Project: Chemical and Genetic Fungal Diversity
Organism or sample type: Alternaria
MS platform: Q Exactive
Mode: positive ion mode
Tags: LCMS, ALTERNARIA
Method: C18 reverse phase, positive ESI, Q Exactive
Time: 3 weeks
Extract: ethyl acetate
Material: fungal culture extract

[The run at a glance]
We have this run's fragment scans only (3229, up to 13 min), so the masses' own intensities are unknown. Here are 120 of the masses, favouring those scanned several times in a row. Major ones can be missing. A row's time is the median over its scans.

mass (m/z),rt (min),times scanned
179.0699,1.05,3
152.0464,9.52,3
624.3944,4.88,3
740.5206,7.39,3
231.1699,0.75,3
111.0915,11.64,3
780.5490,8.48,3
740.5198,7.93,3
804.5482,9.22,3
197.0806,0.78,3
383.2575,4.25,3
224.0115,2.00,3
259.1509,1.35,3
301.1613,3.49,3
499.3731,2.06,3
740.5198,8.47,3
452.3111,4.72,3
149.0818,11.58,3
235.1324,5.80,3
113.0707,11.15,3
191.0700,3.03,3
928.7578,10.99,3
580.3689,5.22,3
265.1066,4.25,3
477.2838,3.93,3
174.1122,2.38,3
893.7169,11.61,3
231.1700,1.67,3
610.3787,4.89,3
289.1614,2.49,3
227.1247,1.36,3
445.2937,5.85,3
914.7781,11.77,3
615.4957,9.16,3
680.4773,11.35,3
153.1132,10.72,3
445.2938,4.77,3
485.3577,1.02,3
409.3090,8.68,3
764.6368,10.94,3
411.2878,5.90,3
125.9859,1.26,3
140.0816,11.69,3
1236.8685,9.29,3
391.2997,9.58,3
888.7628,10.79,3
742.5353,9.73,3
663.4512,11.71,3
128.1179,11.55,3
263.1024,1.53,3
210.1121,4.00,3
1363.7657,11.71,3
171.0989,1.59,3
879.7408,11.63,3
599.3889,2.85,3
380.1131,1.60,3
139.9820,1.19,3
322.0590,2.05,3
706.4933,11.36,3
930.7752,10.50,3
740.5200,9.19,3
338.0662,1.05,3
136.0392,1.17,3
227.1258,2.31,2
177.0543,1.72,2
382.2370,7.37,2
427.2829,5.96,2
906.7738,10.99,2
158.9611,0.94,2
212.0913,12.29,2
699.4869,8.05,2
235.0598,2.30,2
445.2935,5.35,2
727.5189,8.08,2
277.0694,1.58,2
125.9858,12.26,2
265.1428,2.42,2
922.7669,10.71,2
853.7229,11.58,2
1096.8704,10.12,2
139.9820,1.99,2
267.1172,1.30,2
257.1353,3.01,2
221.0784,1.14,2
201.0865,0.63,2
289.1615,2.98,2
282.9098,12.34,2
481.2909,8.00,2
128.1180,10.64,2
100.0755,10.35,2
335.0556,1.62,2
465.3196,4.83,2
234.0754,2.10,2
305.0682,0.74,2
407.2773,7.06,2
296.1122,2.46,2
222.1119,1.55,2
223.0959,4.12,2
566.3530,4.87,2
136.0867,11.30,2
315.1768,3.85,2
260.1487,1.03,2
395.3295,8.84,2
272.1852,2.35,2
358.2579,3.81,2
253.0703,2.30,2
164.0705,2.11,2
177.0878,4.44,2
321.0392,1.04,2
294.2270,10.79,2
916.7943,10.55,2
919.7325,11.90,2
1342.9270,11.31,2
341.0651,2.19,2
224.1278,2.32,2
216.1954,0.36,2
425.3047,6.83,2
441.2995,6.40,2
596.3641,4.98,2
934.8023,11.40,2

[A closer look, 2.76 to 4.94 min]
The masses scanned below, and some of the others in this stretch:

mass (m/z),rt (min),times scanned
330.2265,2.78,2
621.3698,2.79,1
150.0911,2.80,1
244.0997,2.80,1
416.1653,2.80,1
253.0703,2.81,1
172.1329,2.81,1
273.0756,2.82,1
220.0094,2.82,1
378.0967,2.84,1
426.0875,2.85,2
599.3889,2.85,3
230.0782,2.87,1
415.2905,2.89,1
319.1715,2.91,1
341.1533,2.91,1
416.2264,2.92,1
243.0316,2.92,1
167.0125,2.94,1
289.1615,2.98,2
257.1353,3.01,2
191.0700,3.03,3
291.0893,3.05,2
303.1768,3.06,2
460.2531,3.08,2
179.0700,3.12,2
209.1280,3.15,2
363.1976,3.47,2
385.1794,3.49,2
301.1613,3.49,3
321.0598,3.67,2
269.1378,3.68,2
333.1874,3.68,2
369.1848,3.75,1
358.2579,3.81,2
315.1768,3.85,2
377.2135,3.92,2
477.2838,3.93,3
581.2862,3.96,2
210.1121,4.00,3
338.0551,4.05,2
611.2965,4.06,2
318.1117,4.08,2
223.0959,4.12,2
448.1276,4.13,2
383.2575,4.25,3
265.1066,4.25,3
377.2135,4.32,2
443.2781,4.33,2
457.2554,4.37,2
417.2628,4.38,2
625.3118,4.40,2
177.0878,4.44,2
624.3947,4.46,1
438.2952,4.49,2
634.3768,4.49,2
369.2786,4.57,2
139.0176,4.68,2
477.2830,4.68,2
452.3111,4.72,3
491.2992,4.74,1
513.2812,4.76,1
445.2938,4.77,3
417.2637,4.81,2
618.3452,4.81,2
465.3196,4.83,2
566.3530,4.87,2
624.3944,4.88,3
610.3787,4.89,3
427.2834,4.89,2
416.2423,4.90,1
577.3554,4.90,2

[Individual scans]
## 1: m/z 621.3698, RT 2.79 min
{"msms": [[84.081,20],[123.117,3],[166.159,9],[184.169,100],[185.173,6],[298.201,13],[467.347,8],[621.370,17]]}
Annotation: Small ions: 166.159 C11H20N+, 84.081 C5H10N+. Possible markers: 84.081 (lysine or pipecolate immonium).

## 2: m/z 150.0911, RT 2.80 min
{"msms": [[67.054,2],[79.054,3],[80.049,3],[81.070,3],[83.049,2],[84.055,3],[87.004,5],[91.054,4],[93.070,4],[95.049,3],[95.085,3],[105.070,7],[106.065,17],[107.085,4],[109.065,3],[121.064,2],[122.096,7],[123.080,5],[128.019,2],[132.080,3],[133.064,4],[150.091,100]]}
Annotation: Ion formula C9H12NO+; adduct and structure open.
Fragment ions:
- 150.091 C9H12NO+ (precursor)
- 133.064 C9H9O+
- 132.080 C9H10N+
- 123.080 C8H11O+
- 122.096 C8H12N+
- 121.064 C8H9O+
- 109.065 C7H9O+
- 107.085 C8H11+
- 106.065 C7H8N+
- 105.070 C8H9+
- 95.085 C7H11+
- 95.049 C6H7O+
- 93.070 C7H9+
- 91.054 C7H7+
- 83.049 C5H7O+
- 81.070 C6H9+
- 80.049 C5H6N+
- 79.054 C6H7+
- 67.054 C5H7+

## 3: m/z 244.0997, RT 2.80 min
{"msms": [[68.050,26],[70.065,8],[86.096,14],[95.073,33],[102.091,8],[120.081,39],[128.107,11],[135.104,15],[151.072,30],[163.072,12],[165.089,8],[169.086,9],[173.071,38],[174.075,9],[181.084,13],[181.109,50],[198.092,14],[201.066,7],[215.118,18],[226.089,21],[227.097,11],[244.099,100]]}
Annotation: Precursor loses H2O to 226.089. Small ions: 128.107 C7H14NO+, 120.081 C8H10N+, 102.091 C5H12NO+, 86.096 C5H12N+, 70.065 C4H8N+, 68.050 C4H6N+. Possible markers: 120.081 (phenylalanine immonium), 86.096 (leucine or isoleucine immonium), 70.065 (proline immonium).

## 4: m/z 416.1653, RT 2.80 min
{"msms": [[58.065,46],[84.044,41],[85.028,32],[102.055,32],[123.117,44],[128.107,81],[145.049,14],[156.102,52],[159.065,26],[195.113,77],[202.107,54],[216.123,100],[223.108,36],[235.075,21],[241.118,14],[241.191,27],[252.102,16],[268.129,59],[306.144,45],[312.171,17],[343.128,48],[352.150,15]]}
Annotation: Precursor loses CH2O2 + H2O to 352.150. Formula candidates: C17H26N3O9+, score 0.75. The first would be C17H25N3O9 as [M+H]+. If C17H26N3O9+: fragments: 352.150 C16H22N3O6+, 306.144 C15H20N3O4+, 268.129 C12H18N3O4+, 252.102 C16H14NO2+, 241.118 C11H17N2O4+, 235.075 C16H11O2+, 223.108 C11H15N2O3+, 216.123 C10H18NO4+, 202.107 C9H16NO4+, 195.113 C10H15N2O2+, 159.065 C7H11O4+, 156.102 C8H14NO2+, 145.049 C6H9O4+, 128.107 C7H14NO+, 123.117 C9H15+, 102.055 C4H8NO2+, 85.028 C4H5O2+, 84.044 C4H6NO+, 58.065 C3H8N+.

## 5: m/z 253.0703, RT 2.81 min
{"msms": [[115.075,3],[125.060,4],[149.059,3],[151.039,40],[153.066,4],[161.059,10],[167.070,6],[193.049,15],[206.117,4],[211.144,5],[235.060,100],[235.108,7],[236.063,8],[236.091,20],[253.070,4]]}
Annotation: Ion C12H13O6+, likely [M+H]+ of C12H12O6; structure open.
Candidates for C12H12O6 [M+H]+, with the chance of each:
- Cc1cc(O)cc2c1C(=O)CC(O)(CC(=O)O)O2 (in silico) (0.10)
- 5-(2,4-dihydroxy-6-methylphenyl)-3,5-dioxopentanoic acid, Cc1cc(O)cc(O)c1C(=O)CC(=O)CC(=O)O (0.06)
- CC1(O)CC(=O)c2c(CC(=O)O)cc(O)cc2O1 (in silico) (0.06)
- other (0.78)
Fragment ions:
- 253.070 C12H13O6+ (precursor)
- 235.060 C12H11O5+
- 193.049 C10H9O4+
- 167.070 C9H11O3+
- 161.059 C10H9O2+
- 151.039 C8H7O3+

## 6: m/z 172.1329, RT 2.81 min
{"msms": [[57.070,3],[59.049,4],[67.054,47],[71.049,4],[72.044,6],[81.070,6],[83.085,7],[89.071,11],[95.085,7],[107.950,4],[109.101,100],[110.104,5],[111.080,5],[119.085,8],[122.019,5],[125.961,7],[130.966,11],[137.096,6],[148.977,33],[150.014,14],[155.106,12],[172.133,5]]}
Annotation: Ion C9H18NO2+, likely [M+NH4]+ of C9H14O2; structure open.
Fragment ions:
- 172.133 C9H18NO2+ (precursor)
- 155.106 C9H15O2+
- 137.096 C9H13O+
- 119.085 C9H11+
- 111.080 C7H11O+
- 109.101 C8H13+
- 95.085 C7H11+
- 83.085 C6H11+
- 81.070 C6H9+
- 67.054 C5H7+

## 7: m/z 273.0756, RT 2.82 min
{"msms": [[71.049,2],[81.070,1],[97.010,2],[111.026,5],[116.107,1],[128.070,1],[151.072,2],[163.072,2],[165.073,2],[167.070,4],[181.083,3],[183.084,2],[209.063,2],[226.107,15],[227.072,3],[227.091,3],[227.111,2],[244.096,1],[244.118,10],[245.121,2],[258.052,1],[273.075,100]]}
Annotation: Ion formula probably C15H13O5+. A better scan would help confirm this.

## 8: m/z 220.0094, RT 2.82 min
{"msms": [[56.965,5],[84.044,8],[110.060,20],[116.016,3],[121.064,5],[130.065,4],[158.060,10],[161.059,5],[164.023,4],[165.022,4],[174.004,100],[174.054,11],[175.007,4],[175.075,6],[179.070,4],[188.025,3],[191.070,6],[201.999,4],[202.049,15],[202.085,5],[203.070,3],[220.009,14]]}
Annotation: Precursor loses CH2O2 to 174.004. Formula candidates: C7H10NO3S2+, score 0.59. The first would be C7H9NO3S2 as [M+H]+. If C7H10NO3S2+: peaks explained: 201.999 C7H8NO2S2+, 174.004 C6H8NOS2+, 110.060 C6H8NO+, 84.044 C4H6NO+.

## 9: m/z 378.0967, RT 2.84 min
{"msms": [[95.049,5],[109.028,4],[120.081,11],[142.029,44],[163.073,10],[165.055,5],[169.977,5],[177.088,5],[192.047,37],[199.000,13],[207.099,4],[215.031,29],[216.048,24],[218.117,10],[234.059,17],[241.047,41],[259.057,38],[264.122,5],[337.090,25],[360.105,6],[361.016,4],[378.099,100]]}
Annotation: Small ions: 120.081 C8H10N+, 109.028 C6H5O2+, 95.049 C6H7O+. Possible markers: 120.081 (phenylalanine immonium). Formula candidates: C19H18F2NO3S+, score 0.18.

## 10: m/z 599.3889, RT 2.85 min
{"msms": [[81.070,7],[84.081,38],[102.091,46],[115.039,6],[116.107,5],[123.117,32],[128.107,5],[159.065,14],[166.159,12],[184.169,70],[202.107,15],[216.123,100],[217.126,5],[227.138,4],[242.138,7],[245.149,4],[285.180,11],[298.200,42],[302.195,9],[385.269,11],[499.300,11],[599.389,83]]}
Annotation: Formula candidates: C31H55N2O9+, score 0.62. If C31H55N2O9+: fragments: 499.300 C25H43N2O8+, 385.269 C20H37N2O5+, 302.195 C15H28NO5+, 298.200 C16H28NO4+, 285.180 C14H25N2O4+, 245.149 C11H21N2O4+, 242.138 C12H20NO4+, 227.138 C11H19N2O3+, 216.123 C10H18NO4+, 202.107 C9H16NO4+, 184.169 C11H22NO+, 166.159 C11H20N+, 159.065 C7H11O4+, 128.107 C7H14NO+, 123.117 C9H15+, 116.107 C6H14NO+, 115.039 C5H7O3+, 102.091 C5H12NO+, 84.081 C5H10N+, 81.070 C6H9+.

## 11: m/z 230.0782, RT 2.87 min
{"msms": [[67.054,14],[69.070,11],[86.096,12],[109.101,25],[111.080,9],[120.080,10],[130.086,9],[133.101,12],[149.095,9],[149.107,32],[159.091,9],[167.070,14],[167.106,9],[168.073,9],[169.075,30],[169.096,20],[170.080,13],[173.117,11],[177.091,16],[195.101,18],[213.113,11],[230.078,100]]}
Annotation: Ion C11H13NNaO3+, likely [M+Na]+ of C11H13NO3; structure open. Another ion of the same compound would help confirm this.
Fragment ions:
- 230.078 C11H13NNaO3+ (precursor)
- 177.091 C11H13O2+
- 167.070 C9H11O3+
- 149.095 C10H13O+
- 133.101 C10H13+
- 120.080 C8H10N+
- 111.080 C7H11O+
- 109.101 C8H13+
- 69.070 C5H9+
- 67.054 C5H7+

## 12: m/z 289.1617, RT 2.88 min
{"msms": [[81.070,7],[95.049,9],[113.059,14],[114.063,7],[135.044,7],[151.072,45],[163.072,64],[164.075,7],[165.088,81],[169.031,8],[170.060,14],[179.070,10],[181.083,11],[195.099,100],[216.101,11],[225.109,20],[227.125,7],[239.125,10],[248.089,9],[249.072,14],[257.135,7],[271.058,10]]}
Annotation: Ion C10H21N6O4+, likely [M+H]+ of C10H20N6O4; structure open.

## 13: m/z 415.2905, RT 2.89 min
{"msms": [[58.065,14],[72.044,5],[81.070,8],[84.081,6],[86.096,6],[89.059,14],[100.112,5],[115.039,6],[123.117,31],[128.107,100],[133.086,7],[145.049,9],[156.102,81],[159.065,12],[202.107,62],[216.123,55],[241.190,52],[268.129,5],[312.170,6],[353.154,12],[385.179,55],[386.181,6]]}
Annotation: Small ions: 159.065 C7H11O4+, 156.102 C8H14NO2+, 145.049 C6H9O4+, 133.086 C6H13O3+, 128.107 C7H14NO+, 123.117 C9H15+, 115.039 C5H7O3+, 100.112 C6H14N+, 89.059 C4H9O2+, 86.096 C5H12N+, 84.081 C5H10N+, 81.070 C6H9+, 72.044 C3H6NO+, 58.065 C3H8N+. Formula candidates: C20H39N4O5+, score 0.45.

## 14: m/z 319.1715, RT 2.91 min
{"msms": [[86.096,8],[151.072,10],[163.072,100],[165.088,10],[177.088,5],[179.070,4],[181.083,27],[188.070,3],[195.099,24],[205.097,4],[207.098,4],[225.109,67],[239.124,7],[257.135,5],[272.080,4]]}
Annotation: [M+H]+ of C11H22N6O5; a weak lead is COCN(CO)c1nc(NCO)nc(N(COC)COC)n1 or something close to it.
Candidates for C11H22N6O5 [M+H]+, with the chance of each:
- COCN(CO)c1nc(NCO)nc(N(COC)COC)n1 (0.30)
- COCNc1nc(N(CO)COC)nc(N(CO)COC)n1 (0.24)
- other (0.46)
Fragment ions:
- 257.135 C9H17N6O3+
- 239.124 C9H15N6O2+
- 225.109 C8H13N6O2+
- 165.088 C6H9N6+
- 163.072 C6H7N6+
- 86.096 C5H12N+

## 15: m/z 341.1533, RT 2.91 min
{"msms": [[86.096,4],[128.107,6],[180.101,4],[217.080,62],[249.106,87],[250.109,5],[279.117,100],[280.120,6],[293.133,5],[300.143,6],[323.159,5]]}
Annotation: Appears at about the same time as scan 14, and together they fit one molecule, C11H22N6O5, as [M+H]+ there and [M+Na]+ here. That would make the ion C11H22N6NaO5+.
Candidates for C11H22N6O5 [M+Na]+, with the chance of each:
- COCNc1nc(N(CO)COC)nc(N(CO)COC)n1 (0.20)
- COCN(CO)c1nc(NCO)nc(N(COC)COC)n1 (0.17)
- other (0.63)
Fragment ions:
- 293.133 C10H18N6NaO3+
- 279.117 C9H16N6NaO3+
- 249.106 C8H14N6NaO2+
- 217.080 C6H11N5O4+•
- 128.107 C7H14NO+

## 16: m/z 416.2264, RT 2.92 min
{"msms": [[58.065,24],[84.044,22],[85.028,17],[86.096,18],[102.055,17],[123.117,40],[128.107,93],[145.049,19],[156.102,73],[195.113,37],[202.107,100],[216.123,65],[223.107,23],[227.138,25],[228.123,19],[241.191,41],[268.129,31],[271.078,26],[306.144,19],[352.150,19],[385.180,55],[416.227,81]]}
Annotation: Ion C20H34NO8+, likely [M+H]+ of C20H33NO8; structure open. A better scan would help confirm this.
Fragment ions:
- 416.227 C20H34NO8+ (precursor)
- 352.150 C18H24O7+•
- 228.123 C11H18NO4+
- 216.123 C10H18NO4+
- 202.107 C9H16NO4+
- 156.102 C8H14NO2+
- 145.049 C6H9O4+
- 128.107 C7H14NO+
- 123.117 C9H15+
- 102.055 C4H8NO2+
- 86.096 C5H12N+
- 85.028 C4H5O2+
- 84.044 C4H6NO+
- 58.065 C3H8N+

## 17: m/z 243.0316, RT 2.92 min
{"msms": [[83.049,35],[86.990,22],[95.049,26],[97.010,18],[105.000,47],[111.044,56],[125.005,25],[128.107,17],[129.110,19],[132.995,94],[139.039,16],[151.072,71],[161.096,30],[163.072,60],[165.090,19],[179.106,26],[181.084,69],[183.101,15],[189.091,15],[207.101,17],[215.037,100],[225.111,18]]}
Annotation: Precursor loses CO to 215.037. Small ions: 139.039 C7H7O3+, 111.044 C6H7O2+, 95.049 C6H7O+, 83.049 C5H7O+.

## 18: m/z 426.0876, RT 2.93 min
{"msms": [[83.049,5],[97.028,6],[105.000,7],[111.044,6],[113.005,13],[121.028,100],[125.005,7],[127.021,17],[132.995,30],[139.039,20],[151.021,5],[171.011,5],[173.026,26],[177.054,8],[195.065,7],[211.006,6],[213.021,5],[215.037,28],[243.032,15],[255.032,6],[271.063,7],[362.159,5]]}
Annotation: Ion C15H24NO9S2+, likely [M+NH4]+ of C15H20O9S2; structure open.
Fragment ions:
- 271.063 C12H15O5S+
- 255.032 C11H11O5S+
- 243.032 C10H11O5S+
- 215.037 C9H11O4S+
- 213.021 C9H9O4S+
- 211.006 C9H7O4S+
- 195.065 C10H11O4+
- 177.054 C10H9O3+
- 173.026 C7H9O3S+
- 171.011 C7H7O3S+
- 151.021 C8H7OS+
- 139.039 C7H7O3+
- 132.995 C4H5O3S+
- 127.021 C6H7OS+
- 125.005 C6H5OS+
- 121.028 C7H5O2+
- 113.005 C5H5OS+
- 111.044 C6H7O2+
- 105.000 C3H5O2S+
- 97.028 C5H5O2+
- 83.049 C5H7O+

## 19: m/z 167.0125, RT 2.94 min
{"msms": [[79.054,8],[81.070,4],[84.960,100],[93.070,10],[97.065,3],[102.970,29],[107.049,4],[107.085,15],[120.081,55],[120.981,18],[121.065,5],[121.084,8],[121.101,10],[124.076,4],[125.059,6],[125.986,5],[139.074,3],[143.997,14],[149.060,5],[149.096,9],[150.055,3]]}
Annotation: Reads as calcium adduct ion (CaC5H7N2O2+). A better scan would help confirm this.

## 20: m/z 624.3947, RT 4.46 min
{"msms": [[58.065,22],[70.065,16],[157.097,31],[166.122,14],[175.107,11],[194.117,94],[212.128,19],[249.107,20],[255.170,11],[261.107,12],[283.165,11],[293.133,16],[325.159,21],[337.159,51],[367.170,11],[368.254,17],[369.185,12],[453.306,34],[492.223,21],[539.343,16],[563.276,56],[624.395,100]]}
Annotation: [M+H]+ of C31H53N5O8; a weak lead is CCC(C)C1NC(=O)C2CCCN2C(=O)C(CC(C)(C)O)OC(=O)CCNC(=O)C(C)N(C)C(=O)C(C(C)CC)N(C)C1=O or something close to it. Likely class: Peptidomimetics.
Fragment ions:
- 624.395 C31H54N5O8+ (precursor)
- 539.343 C27H47N4O7+
- 453.306 C23H41N4O5+
- 368.254 C19H34N3O4+
- 325.159 C24H21O+
- 293.133 C23H17+
- 283.165 C14H23N2O4+
- 261.107 C10H17N2O6+
- 255.170 C13H23N2O3+
- 212.128 C11H18NO3+
- 194.117 C11H16NO2+
- 175.107 C7H15N2O3+
- 166.122 C10H16NO+
- 157.097 C7H13N2O2+
- 70.065 C4H8N+
- 58.065 C3H8N+

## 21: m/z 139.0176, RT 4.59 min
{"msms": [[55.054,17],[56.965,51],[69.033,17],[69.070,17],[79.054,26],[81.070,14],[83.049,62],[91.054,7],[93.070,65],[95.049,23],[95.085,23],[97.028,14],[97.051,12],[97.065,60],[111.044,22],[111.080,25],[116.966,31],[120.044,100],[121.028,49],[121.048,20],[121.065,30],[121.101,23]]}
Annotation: Reads as calcium adduct ion (CaC4H7N2O+). A better scan would help confirm this.

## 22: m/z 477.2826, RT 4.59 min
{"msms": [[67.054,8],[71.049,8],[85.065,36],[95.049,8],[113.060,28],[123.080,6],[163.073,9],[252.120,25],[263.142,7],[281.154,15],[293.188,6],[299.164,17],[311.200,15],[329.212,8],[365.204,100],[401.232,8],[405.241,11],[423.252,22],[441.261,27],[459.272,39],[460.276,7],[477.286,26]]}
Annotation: Ion C27H41O7+, likely [M+H]+ of C27H40O7; structure open.
Fragment ions:
- 477.286 C27H41O7+ (precursor)
- 459.272 C27H39O6+
- 441.261 C27H37O5+
- 423.252 C27H35O4+
- 405.241 C27H33O3+
- 401.232 C24H33O5+
- 329.212 C21H29O3+
- 311.200 C21H27O2+
- 299.164 C19H23O3+
- 123.080 C8H11O+
- 113.060 C6H9O2+
- 95.049 C6H7O+
- 85.065 C5H9O+
- 71.049 C4H7O+
- 67.054 C5H7+

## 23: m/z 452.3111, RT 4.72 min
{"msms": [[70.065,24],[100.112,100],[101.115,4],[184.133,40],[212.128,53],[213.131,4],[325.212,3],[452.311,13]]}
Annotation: Ion C24H42N3O5+, likely [M+H]+ of C24H41N3O5; structure open. Likely class: Peptidomimetics.
Fragment ions:
- 452.311 C24H42N3O5+ (precursor)
- 212.128 C11H18NO3+
- 184.133 C10H18NO2+
- 100.112 C6H14N+
- 70.065 C4H8N+

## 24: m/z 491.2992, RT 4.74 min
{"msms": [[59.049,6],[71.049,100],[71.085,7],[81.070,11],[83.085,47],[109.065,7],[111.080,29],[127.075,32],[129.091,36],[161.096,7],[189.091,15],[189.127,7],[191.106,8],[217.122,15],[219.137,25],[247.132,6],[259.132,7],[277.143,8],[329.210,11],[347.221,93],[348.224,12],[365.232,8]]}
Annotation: Ion formula probably C28H43O7+.
Fragment ions:
- 365.232 C21H33O5+
- 347.221 C21H31O4+
- 329.210 C21H29O3+
- 277.143 C16H21O4+
- 259.132 C16H19O3+
- 247.132 C15H19O3+
- 219.137 C14H19O2+
- 217.122 C14H17O2+
- 191.106 C12H15O2+
- 189.127 C13H17O+
- 189.091 C12H13O2+
- 161.096 C11H13O+
- 129.091 C7H13O2+
- 127.075 C7H11O2+
- 111.080 C7H11O+
- 109.065 C7H9O+
- 83.085 C6H11+
- 81.070 C6H9+
- 71.085 C5H11+
- 71.049 C4H7O+
- 59.049 C3H7O+

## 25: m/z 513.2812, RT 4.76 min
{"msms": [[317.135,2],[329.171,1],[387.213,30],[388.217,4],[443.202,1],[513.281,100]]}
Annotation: Ion C28H42NaO7+, likely [M+Na]+ of C28H42O7; structure open.
Fragment ions:
- 513.281 C28H42NaO7+ (precursor)
- 387.213 C21H32NaO5+
- 317.135 C16H22NaO5+

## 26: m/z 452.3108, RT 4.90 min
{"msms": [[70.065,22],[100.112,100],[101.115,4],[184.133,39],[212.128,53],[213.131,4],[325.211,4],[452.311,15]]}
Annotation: Ion C24H42N3O5+, likely [M+H]+ of C24H41N3O5; structure open. Likely class: Peptidomimetics.
Fragment ions:
- 452.311 C24H42N3O5+ (precursor)
- 212.128 C11H18NO3+
- 184.133 C10H18NO2+
- 100.112 C6H14N+
- 70.065 C4H8N+

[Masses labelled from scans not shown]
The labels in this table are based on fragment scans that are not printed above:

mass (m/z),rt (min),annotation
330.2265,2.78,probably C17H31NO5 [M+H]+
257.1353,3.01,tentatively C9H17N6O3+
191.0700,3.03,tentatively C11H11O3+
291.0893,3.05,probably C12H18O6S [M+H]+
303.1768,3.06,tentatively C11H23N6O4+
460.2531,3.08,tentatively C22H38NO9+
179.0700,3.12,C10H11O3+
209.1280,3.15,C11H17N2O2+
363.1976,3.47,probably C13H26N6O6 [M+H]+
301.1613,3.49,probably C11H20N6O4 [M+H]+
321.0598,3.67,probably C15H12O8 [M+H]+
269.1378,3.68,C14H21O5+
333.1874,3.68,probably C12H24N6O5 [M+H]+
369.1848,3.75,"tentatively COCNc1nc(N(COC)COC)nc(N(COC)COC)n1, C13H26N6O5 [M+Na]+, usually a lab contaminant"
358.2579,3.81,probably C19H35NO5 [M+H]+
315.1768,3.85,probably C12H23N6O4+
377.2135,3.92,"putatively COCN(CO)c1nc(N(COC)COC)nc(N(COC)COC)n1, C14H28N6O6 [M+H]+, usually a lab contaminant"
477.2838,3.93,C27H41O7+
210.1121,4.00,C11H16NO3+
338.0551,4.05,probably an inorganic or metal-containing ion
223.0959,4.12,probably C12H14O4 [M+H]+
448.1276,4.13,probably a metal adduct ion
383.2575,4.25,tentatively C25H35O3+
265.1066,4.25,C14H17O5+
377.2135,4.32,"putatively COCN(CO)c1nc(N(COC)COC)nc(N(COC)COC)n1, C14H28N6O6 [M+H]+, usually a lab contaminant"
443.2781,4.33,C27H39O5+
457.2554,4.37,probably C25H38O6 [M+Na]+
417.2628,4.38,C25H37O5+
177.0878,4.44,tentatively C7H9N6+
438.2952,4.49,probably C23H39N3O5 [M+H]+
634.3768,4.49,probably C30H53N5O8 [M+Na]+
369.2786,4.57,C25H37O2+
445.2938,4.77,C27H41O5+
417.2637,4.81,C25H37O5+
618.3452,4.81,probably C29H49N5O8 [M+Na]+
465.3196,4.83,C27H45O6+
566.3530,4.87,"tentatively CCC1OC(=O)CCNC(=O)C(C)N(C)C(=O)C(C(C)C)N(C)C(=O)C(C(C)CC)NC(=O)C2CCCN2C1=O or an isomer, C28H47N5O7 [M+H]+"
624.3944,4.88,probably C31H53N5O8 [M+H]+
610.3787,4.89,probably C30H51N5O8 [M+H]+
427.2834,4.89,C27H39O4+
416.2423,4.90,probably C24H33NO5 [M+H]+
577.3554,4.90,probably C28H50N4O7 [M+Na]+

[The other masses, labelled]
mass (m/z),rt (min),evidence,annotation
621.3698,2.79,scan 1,unknown
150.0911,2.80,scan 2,C9H12NO+
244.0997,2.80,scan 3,unknown
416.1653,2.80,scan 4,unknown
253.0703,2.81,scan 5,probably C12H12O6 [M+H]+
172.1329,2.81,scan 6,probably C9H14O2 [M+NH4]+
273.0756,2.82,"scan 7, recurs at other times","tentatively C15H13O5+ (perhaps background, or a peak's tail)"
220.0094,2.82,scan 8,unknown
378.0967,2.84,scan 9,unknown
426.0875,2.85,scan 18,probably C15H20O9S2 [M+NH4]+
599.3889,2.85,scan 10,unknown
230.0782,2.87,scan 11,probably C11H13NO3 [M+Na]+
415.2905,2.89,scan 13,unknown
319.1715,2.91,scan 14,"tentatively COCN(CO)c1nc(NCO)nc(N(COC)COC)n1 or an isomer, C11H22N6O5 [M+H]+, usually a lab contaminant"
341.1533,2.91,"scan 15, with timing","probably [M+Na]+ of the molecule that gives 319.1715 (tentatively COCN(CO)c1nc(NCO)nc(N(COC)COC)n1 or an isomer), usually a lab contaminant"
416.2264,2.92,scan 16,probably C20H33NO8 [M+H]+
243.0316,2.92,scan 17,unknown
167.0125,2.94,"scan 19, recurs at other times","probably a calcium adduct ion (perhaps background, or a peak's tail)"
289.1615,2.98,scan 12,probably C10H20N6O4 [M+H]+
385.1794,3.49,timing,probably [M+Na]+ of the molecule that gives 363.1976 (C13H26N6O6)
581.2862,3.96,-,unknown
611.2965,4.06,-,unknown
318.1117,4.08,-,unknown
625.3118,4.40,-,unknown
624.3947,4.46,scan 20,"tentatively CCC(C)C1NC(=O)C2CCCN2C(=O)C(CC(C)(C)O)OC(=O)CCNC(=O)C(C)N(C)C(=O)C(C(C)CC)N(C)C1=O or an isomer, C31H53N5O8 [M+H]+"
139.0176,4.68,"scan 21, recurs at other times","probably a calcium adduct ion (perhaps background, or a peak's tail)"
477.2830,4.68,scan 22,probably C27H40O7 [M+H]+
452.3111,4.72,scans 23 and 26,probably C24H41N3O5 [M+H]+
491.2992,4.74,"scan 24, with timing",probably [M+H]+ of the molecule that gives 513.2812 (C28H42O7)
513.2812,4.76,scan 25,probably C28H42O7 [M+Na]+

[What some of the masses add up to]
- At 2.91 min, 2 masses probably come from one molecule, tentatively COCN(CO)c1nc(NCO)nc(N(COC)COC)n1 or an isomer (C11H22N6O5), usually a lab contaminant: 319.1715 [M+H]+ and 341.1533 [M+Na]+.
- At 3.47 min, 2 masses probably come from one molecule, C13H26N6O6: 363.1976 [M+H]+ and 385.1794 [M+Na]+.
- At 4.76 min, 2 masses probably come from one molecule, C28H42O7: 513.2812 [M+Na]+ and 491.2992 [M+H]+.